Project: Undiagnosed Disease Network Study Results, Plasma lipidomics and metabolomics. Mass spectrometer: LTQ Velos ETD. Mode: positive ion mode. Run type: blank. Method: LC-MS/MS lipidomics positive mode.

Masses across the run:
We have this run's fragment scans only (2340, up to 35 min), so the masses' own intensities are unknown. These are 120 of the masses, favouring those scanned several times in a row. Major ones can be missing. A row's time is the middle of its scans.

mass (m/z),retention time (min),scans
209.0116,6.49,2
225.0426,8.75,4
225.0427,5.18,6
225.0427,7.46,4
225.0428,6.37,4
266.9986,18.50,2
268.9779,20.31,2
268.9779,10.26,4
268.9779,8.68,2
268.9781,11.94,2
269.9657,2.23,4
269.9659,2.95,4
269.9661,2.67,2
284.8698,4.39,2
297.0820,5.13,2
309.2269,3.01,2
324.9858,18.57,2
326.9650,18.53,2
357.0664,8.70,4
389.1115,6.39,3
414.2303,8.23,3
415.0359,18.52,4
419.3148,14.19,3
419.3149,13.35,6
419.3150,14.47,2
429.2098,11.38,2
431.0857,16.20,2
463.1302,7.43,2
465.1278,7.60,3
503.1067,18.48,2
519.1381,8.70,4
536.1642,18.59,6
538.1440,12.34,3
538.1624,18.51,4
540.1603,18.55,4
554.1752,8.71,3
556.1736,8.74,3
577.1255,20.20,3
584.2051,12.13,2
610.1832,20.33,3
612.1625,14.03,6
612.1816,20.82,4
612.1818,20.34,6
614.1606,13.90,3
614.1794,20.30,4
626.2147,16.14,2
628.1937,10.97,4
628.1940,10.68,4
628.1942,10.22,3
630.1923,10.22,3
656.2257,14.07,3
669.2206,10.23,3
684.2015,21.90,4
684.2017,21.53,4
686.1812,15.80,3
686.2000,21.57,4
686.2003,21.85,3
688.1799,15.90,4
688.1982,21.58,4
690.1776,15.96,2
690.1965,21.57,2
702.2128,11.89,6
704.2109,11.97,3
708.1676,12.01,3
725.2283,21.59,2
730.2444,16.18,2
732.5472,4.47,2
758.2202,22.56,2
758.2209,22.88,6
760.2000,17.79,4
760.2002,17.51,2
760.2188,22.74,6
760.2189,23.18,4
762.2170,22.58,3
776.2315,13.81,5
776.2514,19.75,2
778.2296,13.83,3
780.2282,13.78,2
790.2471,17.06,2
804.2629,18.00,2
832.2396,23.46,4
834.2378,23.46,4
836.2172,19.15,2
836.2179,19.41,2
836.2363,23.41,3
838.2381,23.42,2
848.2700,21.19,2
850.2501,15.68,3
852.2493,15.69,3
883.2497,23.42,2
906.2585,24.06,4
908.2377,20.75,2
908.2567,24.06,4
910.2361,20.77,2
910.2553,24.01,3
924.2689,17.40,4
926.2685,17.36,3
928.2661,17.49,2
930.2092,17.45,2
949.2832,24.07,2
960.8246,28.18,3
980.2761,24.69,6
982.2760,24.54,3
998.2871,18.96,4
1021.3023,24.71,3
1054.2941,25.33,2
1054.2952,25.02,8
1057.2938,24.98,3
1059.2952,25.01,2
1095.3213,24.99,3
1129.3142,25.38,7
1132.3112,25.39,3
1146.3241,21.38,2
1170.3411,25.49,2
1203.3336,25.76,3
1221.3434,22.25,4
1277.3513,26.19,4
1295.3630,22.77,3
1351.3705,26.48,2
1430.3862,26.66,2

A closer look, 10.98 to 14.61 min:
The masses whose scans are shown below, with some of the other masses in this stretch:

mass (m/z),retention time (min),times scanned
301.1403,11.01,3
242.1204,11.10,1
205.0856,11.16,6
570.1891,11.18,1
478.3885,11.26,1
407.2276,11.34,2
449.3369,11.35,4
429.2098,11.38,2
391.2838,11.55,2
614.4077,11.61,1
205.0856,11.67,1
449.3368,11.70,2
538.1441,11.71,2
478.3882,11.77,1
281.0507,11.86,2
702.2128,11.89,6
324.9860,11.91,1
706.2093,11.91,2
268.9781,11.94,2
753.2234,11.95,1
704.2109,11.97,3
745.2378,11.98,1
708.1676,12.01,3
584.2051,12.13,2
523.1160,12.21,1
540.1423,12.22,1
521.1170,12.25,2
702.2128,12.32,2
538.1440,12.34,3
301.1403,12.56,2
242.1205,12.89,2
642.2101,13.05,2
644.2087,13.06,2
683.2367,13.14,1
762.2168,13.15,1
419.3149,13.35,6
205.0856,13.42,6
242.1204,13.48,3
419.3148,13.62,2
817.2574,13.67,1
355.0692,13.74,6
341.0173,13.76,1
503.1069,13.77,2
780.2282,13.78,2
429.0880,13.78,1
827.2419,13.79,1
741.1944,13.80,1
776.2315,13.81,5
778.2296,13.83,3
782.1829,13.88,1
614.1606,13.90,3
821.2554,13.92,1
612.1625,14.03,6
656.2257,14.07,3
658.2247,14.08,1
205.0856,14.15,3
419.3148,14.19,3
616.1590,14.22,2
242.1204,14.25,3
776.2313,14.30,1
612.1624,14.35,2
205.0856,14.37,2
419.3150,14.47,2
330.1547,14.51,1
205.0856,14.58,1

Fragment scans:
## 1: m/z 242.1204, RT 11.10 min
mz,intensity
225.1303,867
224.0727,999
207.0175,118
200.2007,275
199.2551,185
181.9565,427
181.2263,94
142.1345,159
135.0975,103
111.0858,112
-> Best ion formula, uncertain: C12H20NO2S+. This scan alone may not settle the call. Some main peaks are unassigned, so the spectrum may be mixed.

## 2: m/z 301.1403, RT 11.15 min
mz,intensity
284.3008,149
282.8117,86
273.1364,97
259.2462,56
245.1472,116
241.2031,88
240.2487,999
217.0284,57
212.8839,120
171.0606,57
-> Best ion formula, uncertain: C16H22NaO4+. This scan alone may not settle the call. Some main peaks are unassigned, so the spectrum may be mixed.

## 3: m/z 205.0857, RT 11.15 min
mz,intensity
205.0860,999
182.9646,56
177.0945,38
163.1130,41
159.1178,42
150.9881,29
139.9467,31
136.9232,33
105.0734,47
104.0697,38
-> Best ion formula, uncertain: C12H13O3+. This scan alone may not settle the call.

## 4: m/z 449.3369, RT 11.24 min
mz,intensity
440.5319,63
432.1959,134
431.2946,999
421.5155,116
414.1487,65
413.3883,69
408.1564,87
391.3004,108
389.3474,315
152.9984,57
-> Best ion formula, uncertain: C26H45N2O4+. This scan alone may not settle the call. Some main peaks are unassigned, so the spectrum may be mixed.

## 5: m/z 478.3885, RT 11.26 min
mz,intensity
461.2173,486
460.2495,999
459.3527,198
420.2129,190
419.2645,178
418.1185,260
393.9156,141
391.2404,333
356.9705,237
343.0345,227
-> Best ion formula, uncertain: C29H52NO4+. Some main peaks are unassigned, so the spectrum may be mixed.

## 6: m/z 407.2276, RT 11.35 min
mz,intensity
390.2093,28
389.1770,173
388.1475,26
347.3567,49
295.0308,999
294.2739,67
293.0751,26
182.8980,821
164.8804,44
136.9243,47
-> Best ion formula, uncertain: C20H39O4S2+. This scan alone may not settle the call. Some main peaks are unassigned, so the spectrum may be mixed.

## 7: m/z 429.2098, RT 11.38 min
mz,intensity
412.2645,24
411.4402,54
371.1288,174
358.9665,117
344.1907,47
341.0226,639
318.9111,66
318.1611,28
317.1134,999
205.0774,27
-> Best ion formula, uncertain: C20H38NaO4S2+. Another ion of the same compound would help confirm this. Some main peaks are unassigned, so the spectrum may be mixed.

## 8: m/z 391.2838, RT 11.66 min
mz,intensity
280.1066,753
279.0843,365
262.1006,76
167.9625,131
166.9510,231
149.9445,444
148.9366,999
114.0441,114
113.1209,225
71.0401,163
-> Best ion formula, uncertain: C24H39O4+. This scan alone may not settle the call. Some main peaks are unassigned, so the spectrum may be mixed.

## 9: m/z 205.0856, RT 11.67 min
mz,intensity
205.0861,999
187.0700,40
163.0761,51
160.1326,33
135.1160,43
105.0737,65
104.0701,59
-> Composition C12H13O3+; not identified further. This scan alone may not settle the call.

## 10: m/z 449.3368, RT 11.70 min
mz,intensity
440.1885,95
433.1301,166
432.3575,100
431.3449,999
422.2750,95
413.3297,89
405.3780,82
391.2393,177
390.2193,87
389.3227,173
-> Best ion formula, uncertain: C26H45N2O4+. This scan alone may not settle the call. Some main peaks are unassigned, so the spectrum may be mixed.

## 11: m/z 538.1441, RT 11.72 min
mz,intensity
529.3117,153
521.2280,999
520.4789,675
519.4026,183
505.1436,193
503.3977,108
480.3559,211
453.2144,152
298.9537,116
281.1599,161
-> Likely siloxane background ion. This scan alone may not settle the call. Confidence 0.91.

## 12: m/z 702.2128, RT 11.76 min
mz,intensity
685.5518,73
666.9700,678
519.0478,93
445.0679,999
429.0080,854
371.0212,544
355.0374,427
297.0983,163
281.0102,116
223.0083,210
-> Likely siloxane background ion. This scan alone may not settle the call. Confidence 0.93.

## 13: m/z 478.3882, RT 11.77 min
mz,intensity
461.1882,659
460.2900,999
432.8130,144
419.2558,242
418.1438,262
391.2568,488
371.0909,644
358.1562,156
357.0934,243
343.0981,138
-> Best ion formula, uncertain: C29H52NO4+. Some main peaks are unassigned, so the spectrum may be mixed.

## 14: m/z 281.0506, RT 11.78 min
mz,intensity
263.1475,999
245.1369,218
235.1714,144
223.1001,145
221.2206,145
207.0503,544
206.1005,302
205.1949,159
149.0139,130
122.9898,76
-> Losses from the precursor: C2H2O3 to 207.0503. Formula: undetermined. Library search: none.

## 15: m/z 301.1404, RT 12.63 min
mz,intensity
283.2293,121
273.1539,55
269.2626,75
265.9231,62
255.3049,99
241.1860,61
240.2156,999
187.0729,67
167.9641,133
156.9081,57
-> Best ion formula, uncertain: C16H22NaO4+. This scan alone may not settle the call. Some main peaks are unassigned, so the spectrum may be mixed.

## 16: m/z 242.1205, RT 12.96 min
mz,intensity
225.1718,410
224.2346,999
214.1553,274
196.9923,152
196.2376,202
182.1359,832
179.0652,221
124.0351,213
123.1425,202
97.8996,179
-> Best ion formula, uncertain: C12H20NO2S+. This scan alone may not settle the call. Some main peaks are unassigned, so the spectrum may be mixed.

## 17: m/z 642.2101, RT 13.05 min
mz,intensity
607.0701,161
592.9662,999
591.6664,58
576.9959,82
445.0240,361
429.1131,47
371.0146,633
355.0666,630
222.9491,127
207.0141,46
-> Likely siloxane background ion. This scan alone may not settle the call. Confidence 0.93.

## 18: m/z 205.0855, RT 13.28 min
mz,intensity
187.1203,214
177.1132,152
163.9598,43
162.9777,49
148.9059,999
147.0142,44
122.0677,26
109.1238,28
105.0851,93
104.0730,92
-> Composition C12H13O3+; not identified further. This scan alone may not settle the call. Some main peaks are unassigned, so the spectrum may be mixed.

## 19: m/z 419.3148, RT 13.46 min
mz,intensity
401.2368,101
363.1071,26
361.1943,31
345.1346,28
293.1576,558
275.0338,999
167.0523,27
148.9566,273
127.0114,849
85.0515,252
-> Composition C26H43O4+; not identified further. This scan alone may not settle the call. Some main peaks are unassigned, so the spectrum may be mixed.

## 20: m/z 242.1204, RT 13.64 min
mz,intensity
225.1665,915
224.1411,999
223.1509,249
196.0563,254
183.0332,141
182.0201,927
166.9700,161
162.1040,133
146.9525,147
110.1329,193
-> Best ion formula, uncertain: C12H20NO2S+. This scan alone may not settle the call. Some main peaks are unassigned, so the spectrum may be mixed.

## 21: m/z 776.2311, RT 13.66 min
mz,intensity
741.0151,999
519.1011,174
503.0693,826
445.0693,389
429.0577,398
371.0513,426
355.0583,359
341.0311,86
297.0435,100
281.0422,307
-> Likely siloxane background ion. This scan alone may not settle the call. Confidence 0.93.

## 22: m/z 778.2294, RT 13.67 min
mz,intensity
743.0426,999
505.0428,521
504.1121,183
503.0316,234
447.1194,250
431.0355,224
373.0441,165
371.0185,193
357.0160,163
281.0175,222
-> Likely siloxane background ion. This scan alone may not settle the call. Confidence 0.93.

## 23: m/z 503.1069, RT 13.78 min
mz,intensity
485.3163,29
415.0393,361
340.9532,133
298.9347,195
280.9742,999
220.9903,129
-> Likely siloxane background ion. This scan alone may not settle the call. Confidence 0.93.

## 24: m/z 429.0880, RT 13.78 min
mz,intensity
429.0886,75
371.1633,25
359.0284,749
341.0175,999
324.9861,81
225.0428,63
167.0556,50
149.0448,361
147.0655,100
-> Likely siloxane background ion. Confidence 0.95.

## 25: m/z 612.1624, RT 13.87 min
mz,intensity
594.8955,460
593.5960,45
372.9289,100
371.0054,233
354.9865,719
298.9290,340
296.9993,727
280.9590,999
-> Likely siloxane background ion. This scan alone may not settle the call. Confidence 0.93.

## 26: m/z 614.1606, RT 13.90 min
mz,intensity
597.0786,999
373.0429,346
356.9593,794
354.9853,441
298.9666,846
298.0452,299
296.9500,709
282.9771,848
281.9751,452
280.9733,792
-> Likely siloxane background ion. This scan alone may not settle the call. Confidence 0.93.

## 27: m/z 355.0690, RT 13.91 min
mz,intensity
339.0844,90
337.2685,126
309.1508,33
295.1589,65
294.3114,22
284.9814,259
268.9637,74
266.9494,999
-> Likely siloxane background ion. This scan alone may not settle the call. Confidence 0.93.

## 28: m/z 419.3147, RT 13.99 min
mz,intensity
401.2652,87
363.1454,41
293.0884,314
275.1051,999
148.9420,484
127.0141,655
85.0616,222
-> Best ion formula, uncertain: C26H43O4+. This scan alone may not settle the call. Some main peaks are unassigned, so the spectrum may be mixed.

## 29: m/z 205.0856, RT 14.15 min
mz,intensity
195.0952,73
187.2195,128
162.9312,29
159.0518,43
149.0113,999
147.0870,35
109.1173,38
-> Best ion formula, uncertain: C12H13O3+. This scan alone may not settle the call. Some main peaks are unassigned, so the spectrum may be mixed.

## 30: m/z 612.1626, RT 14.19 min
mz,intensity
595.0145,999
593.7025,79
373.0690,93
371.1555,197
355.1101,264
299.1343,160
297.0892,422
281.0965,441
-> Likely siloxane background ion. This scan alone may not settle the call. Confidence 0.93.

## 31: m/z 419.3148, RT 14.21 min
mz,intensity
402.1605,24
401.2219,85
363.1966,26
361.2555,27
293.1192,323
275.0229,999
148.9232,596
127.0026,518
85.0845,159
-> Best ion formula, uncertain: C26H43O4+. This scan alone may not settle the call. Some main peaks are unassigned, so the spectrum may be mixed.

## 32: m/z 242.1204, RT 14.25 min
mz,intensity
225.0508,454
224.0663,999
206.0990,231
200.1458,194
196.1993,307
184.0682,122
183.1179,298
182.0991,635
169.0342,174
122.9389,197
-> Best ion formula, uncertain: C12H20NO2S+. This scan alone may not settle the call. Some main peaks are unassigned, so the spectrum may be mixed.

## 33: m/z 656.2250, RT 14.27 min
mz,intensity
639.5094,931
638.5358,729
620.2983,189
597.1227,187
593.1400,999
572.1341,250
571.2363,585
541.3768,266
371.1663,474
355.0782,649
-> Likely siloxane background ion. This scan alone may not settle the call. Confidence 0.92.

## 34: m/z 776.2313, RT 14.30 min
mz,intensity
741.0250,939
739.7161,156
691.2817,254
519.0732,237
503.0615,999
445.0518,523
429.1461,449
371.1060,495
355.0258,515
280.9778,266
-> Likely siloxane background ion. This scan alone may not settle the call. Confidence 0.93.

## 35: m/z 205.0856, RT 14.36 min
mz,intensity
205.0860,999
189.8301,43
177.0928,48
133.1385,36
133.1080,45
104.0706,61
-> Best ion formula, uncertain: C12H13O3+.

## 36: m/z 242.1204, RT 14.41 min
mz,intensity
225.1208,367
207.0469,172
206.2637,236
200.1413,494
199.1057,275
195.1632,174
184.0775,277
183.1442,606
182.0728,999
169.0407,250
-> Best ion formula, uncertain: C12H20NO2S+. This scan alone may not settle the call. Some main peaks are unassigned, so the spectrum may be mixed.

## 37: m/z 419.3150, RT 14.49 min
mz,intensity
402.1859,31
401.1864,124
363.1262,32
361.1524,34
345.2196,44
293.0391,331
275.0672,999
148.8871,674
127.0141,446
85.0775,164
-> Best ion formula, uncertain: C26H43O4+. This scan alone may not settle the call. Some main peaks are unassigned, so the spectrum may be mixed.

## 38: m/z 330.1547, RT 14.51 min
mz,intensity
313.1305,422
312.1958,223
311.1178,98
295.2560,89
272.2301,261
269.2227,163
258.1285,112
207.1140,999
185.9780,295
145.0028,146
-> Formula: undetermined. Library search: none.

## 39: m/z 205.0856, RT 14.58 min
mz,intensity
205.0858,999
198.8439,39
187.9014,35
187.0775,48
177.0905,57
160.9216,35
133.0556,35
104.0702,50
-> Best ion formula, uncertain: C12H13O3+.

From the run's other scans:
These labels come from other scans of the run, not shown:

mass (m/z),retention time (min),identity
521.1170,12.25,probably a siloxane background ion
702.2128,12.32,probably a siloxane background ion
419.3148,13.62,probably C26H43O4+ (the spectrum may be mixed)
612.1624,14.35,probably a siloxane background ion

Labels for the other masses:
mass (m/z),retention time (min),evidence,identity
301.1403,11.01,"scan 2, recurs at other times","tentatively C16H22NaO4+ (the spectrum may be mixed) (perhaps background, or a peak's tail)"
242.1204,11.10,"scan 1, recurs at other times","tentatively C12H20NO2S+ (the spectrum may be mixed) (perhaps background, or a peak's tail)"
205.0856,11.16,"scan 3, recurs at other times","tentatively C12H13O3+ (perhaps background, or a peak's tail)"
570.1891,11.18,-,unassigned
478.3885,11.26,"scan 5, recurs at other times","tentatively C29H52NO4+ (the spectrum may be mixed) (perhaps background, or a peak's tail)"
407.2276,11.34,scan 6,tentatively C20H39O4S2+ (the spectrum may be mixed)
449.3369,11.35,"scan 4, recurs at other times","tentatively C26H45N2O4+ (the spectrum may be mixed) (perhaps background, or a peak's tail)"
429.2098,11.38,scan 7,tentatively C20H38NaO4S2+ (the spectrum may be mixed)
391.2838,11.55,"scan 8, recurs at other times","tentatively C24H39O4+ (the spectrum may be mixed) (perhaps background, or a peak's tail)"
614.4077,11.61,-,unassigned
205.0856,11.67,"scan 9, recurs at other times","probably C12H13O3+ (perhaps background, or a peak's tail)"
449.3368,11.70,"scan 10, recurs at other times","tentatively C26H45N2O4+ (the spectrum may be mixed) (perhaps background, or a peak's tail)"
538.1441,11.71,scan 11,probably a siloxane background ion
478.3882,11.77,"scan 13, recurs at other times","tentatively C29H52NO4+ (the spectrum may be mixed) (perhaps background, or a peak's tail)"
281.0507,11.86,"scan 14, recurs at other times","unassigned (perhaps background, or a peak's tail)"
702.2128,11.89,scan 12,probably a siloxane background ion
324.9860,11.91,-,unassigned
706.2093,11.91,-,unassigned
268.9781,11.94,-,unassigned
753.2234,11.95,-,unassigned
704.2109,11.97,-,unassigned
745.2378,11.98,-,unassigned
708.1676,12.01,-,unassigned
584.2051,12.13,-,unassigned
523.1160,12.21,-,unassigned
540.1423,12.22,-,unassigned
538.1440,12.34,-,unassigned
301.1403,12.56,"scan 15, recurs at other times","tentatively C16H22NaO4+ (the spectrum may be mixed) (perhaps background, or a peak's tail)"
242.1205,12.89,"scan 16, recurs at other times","tentatively C12H20NO2S+ (the spectrum may be mixed) (perhaps background, or a peak's tail)"
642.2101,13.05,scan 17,probably a siloxane background ion
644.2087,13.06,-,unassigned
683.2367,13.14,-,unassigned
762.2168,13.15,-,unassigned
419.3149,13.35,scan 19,probably C26H43O4+ (the spectrum may be mixed)
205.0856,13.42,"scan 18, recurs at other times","probably C12H13O3+ (the spectrum may be mixed) (perhaps background, or a peak's tail)"
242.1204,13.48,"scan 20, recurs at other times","tentatively C12H20NO2S+ (the spectrum may be mixed) (perhaps background, or a peak's tail)"
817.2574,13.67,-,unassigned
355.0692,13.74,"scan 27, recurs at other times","probably a siloxane background ion (perhaps background, or a peak's tail)"
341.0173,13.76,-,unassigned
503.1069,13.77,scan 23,probably a siloxane background ion
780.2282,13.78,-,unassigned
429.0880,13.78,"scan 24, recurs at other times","probably a siloxane background ion (perhaps background, or a peak's tail)"
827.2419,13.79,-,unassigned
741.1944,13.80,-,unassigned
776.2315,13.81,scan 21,probably a siloxane background ion
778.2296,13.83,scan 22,probably a siloxane background ion
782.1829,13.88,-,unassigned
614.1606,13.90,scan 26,probably a siloxane background ion
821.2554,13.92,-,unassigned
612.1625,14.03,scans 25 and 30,probably a siloxane background ion
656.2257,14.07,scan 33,probably a siloxane background ion
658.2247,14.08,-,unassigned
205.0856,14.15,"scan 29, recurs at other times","tentatively C12H13O3+ (the spectrum may be mixed) (perhaps background, or a peak's tail)"
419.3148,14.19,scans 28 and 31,tentatively C26H43O4+ (the spectrum may be mixed)
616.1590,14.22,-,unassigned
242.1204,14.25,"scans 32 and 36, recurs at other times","tentatively C12H20NO2S+ (the spectrum may be mixed) (perhaps background, or a peak's tail)"
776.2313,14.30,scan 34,probably a siloxane background ion
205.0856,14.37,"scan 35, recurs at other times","tentatively C12H13O3+ (perhaps background, or a peak's tail)"
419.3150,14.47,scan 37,tentatively C26H43O4+ (the spectrum may be mixed)
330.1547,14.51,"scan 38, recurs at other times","unassigned (perhaps background, or a peak's tail)"
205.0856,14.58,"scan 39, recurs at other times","tentatively C12H13O3+ (perhaps background, or a peak's tail)"